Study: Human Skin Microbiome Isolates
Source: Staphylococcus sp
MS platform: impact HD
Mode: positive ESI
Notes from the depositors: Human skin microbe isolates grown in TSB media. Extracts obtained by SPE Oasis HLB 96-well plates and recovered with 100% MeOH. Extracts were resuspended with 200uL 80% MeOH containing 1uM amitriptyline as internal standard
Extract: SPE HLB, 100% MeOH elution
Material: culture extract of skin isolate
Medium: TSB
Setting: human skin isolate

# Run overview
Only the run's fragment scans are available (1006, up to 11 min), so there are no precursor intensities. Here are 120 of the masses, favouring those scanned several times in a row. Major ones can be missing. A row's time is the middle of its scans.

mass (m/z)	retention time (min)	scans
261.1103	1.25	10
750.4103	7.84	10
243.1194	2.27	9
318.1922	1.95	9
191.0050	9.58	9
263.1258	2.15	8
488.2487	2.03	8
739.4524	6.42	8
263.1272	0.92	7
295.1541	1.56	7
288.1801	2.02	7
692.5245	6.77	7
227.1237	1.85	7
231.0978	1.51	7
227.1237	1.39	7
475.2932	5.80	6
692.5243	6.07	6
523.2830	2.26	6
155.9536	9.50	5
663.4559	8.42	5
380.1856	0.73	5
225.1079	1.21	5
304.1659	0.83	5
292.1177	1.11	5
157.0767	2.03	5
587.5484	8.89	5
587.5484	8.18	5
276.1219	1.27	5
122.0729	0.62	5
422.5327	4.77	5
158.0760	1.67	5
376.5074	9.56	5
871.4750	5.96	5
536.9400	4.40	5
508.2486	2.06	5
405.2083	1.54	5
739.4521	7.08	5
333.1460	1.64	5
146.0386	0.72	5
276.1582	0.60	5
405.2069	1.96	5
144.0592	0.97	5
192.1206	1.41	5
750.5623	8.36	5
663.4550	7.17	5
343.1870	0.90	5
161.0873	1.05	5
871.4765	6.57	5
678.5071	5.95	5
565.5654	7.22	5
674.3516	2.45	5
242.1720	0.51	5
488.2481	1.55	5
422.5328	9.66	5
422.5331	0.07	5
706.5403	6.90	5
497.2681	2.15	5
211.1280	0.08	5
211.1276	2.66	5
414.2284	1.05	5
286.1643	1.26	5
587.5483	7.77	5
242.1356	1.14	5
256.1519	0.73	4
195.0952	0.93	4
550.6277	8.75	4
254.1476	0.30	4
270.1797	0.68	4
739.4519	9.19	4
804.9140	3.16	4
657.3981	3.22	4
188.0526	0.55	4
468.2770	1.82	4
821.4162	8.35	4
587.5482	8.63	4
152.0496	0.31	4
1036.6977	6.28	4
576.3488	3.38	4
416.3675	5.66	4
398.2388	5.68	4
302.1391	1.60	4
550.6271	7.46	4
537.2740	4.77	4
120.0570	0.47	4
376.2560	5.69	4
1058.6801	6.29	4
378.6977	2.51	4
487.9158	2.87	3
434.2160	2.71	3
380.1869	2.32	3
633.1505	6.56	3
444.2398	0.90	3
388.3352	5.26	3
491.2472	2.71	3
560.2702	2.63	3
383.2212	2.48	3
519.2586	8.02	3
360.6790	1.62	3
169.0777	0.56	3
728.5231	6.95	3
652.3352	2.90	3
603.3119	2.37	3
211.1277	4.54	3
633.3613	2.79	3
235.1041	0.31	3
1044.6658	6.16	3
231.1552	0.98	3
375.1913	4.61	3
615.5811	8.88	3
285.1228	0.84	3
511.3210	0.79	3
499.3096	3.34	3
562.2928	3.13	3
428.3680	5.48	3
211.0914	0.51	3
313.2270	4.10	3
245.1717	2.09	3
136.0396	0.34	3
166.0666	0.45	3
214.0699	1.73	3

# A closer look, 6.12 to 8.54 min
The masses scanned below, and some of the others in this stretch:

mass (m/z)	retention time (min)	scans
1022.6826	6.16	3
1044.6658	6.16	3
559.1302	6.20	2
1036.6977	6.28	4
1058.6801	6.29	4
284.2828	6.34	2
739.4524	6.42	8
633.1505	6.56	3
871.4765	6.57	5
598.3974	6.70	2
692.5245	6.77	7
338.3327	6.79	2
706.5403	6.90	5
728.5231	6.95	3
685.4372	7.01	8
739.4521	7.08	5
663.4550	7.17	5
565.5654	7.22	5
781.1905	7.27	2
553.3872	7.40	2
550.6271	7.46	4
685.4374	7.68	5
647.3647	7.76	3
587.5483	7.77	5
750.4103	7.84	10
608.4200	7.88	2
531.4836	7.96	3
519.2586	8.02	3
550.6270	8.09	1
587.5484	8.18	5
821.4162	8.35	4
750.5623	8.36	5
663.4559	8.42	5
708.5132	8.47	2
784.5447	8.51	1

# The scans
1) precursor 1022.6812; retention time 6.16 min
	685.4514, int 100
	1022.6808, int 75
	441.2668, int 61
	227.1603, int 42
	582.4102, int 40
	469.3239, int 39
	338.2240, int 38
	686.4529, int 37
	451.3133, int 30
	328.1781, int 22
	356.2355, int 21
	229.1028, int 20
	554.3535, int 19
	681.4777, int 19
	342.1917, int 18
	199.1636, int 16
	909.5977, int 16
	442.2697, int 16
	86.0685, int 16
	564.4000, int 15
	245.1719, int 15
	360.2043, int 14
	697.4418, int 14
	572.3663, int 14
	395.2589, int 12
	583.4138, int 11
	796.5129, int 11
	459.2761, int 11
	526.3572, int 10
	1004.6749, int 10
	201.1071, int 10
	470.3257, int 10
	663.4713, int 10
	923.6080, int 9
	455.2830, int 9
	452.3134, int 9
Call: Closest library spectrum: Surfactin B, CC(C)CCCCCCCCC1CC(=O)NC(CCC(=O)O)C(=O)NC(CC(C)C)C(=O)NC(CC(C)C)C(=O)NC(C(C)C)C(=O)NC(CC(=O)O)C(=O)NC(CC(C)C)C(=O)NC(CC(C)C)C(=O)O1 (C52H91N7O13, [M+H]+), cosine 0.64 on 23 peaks; too weak to name it. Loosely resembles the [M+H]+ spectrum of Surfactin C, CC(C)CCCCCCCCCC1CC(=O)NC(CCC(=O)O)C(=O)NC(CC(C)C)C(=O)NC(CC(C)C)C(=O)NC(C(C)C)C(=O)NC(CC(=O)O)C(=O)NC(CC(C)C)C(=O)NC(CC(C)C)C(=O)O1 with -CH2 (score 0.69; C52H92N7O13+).

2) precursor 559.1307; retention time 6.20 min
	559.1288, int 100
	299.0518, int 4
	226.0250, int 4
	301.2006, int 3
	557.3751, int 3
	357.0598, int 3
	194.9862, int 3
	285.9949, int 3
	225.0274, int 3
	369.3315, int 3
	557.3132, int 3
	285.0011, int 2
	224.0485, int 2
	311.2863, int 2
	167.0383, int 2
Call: Tentative composition C26H25ClN6NaO3S+. This scan alone may not settle the call. Estimated probability 0.69.
Chance of each structure for C26H25ClN6O3S [M+Na]+: N#CCCN(C1CCCC1)S(=O)(=O)c1ccc(Nc2ncc3c(n2)-c2ccc(Cl)cc2NC(=O)C3)cc1 0.08; [C-]#[N+]CCN(C1CCCC1)S(=O)(=O)c1ccc(Nc2ncc3c(n2)-c2ccc(Cl)cc2NC(=O)C3)cc1 0.03; something else 0.89

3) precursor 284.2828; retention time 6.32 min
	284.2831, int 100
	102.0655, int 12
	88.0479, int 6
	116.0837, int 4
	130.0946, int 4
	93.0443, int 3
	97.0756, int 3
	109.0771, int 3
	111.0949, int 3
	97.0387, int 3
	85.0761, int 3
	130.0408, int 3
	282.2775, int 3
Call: Small ions: 85.0761 C4H9N2+.

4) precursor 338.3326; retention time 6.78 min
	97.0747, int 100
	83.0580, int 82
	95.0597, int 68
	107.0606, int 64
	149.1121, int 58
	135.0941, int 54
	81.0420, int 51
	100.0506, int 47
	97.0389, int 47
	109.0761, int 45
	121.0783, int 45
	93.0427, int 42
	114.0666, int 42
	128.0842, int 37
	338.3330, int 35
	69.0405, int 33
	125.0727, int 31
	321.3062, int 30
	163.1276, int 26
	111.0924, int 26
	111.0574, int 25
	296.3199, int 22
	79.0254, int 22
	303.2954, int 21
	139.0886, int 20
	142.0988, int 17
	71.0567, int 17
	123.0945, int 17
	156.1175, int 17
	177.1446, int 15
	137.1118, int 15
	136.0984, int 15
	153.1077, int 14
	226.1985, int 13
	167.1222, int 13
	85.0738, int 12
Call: Losses from the precursor: NH3 to 321.3062, H2O + NH3 to 303.2954. Small ions: 114.0666 C4H8N3O+, 109.0761 C6H9N2+, 107.0606 C6H7N2+, 100.0506 C3H6N3O+.

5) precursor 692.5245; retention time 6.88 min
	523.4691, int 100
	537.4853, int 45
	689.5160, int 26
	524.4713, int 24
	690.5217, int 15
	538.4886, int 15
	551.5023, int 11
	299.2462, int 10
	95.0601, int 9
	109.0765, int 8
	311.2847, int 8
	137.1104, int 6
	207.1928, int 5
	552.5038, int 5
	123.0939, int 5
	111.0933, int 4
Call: Tentative composition C37H75NO8P+.

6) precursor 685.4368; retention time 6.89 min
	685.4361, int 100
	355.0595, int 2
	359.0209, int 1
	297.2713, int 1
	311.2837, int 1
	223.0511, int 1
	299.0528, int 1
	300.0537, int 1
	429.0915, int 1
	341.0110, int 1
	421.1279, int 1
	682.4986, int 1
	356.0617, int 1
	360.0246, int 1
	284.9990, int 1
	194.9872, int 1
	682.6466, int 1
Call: The ion is C42H63NaO4P+. Another ion of the same compound would help confirm this.

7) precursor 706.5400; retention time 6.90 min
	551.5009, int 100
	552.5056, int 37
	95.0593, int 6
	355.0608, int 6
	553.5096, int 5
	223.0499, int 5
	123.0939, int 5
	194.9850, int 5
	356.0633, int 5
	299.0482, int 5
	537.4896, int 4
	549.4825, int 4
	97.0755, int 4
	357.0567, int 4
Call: The ion is C38H77NO8P+.

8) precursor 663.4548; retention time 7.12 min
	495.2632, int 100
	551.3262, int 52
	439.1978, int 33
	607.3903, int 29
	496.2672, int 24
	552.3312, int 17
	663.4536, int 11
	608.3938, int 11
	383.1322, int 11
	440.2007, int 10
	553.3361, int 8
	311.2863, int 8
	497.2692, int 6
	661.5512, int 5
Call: Losses from the precursor: C4H8 to 607.3903. The ion is C42H64O4P+. This scan alone may not settle the call.

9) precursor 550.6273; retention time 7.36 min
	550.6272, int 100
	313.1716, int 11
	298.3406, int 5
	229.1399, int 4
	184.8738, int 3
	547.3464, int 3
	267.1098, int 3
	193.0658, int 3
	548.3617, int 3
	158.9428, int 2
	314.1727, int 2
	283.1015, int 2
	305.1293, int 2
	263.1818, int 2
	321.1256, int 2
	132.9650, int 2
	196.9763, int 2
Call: Reads as inorganic or metal-containing ion. This scan alone may not settle the call. Estimated probability 0.78.

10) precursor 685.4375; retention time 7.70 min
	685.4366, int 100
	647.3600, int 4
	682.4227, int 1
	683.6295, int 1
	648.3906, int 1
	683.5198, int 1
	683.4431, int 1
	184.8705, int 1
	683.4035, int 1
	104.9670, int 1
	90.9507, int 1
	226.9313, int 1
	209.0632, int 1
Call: Tentative composition C42H63NaO4P+. Another ion of the same compound would help confirm this.

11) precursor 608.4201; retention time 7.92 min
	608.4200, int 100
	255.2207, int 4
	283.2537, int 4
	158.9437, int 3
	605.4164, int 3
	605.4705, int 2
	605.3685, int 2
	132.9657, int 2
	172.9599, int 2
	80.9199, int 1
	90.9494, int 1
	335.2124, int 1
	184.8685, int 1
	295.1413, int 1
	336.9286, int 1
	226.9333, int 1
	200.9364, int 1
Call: Tentative composition C31H64NO6P2+. This scan alone may not settle the call.

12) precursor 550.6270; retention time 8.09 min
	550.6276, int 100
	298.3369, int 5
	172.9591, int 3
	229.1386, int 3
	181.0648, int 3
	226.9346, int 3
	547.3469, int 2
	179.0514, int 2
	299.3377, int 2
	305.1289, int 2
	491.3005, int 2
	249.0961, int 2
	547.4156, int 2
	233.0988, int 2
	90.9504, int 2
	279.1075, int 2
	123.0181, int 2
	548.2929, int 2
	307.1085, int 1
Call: Reads as inorganic or metal-containing ion. This scan alone may not settle the call. Estimated probability 0.78.

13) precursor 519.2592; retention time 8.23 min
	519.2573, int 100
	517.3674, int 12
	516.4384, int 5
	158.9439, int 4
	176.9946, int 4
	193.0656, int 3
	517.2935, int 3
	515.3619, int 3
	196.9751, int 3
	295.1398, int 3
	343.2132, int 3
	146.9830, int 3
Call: Tentative composition C27H34F3N4O3+. This scan alone may not settle the call.

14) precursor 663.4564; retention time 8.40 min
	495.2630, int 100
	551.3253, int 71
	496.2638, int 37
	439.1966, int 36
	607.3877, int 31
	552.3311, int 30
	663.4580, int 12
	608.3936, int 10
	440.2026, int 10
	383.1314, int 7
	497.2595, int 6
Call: Tentative composition C42H64O4P+. This scan alone may not settle the call.

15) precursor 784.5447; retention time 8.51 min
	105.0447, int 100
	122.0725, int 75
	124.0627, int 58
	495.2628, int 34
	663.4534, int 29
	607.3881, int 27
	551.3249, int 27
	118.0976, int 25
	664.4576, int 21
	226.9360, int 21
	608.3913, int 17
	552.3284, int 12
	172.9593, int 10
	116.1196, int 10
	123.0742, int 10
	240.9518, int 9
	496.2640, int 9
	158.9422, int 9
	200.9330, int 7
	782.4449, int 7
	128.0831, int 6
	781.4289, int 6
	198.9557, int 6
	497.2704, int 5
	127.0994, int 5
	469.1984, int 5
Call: Small ions: 118.0976 C4H12N3O+, 105.0447 C6H5N2+.

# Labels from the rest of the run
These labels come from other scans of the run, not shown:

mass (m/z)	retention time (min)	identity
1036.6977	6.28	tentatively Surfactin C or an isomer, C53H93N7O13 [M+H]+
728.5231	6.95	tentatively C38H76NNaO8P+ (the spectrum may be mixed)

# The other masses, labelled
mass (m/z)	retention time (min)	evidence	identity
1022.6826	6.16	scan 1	no label
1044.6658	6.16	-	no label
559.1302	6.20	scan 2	tentatively C26H25ClN6NaO3S+
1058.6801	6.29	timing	probably [M+Na]+ of the molecule that gives 1036.6977 (tentatively Surfactin C or an isomer)
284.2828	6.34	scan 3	no label
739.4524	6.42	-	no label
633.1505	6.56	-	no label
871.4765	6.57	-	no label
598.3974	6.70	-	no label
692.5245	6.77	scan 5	tentatively C37H75NO8P+
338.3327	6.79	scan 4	no label
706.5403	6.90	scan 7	probably C38H77NO8P+
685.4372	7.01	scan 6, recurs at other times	probably C42H63NaO4P+ (perhaps background, or a peak's tail)
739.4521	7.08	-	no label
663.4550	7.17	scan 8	probably C42H64O4P+
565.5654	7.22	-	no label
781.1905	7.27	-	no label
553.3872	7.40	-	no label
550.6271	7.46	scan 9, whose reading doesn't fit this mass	no label
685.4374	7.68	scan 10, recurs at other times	tentatively C42H63NaO4P+ (perhaps background, or a peak's tail)
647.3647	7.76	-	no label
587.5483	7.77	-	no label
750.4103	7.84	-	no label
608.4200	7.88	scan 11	tentatively C31H64NO6P2+
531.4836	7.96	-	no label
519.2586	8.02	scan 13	tentatively C27H34F3N4O3+
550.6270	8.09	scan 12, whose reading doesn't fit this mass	no label
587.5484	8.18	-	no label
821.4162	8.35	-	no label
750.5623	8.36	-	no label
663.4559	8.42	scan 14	tentatively C42H64O4P+
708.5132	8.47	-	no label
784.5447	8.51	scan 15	no label

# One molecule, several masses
- At 6.28 min, 2 masses probably come from one molecule, tentatively Surfactin C or an isomer (C53H93N7O13): 1036.6977 [M+H]+ and 1058.6801 [M+Na]+.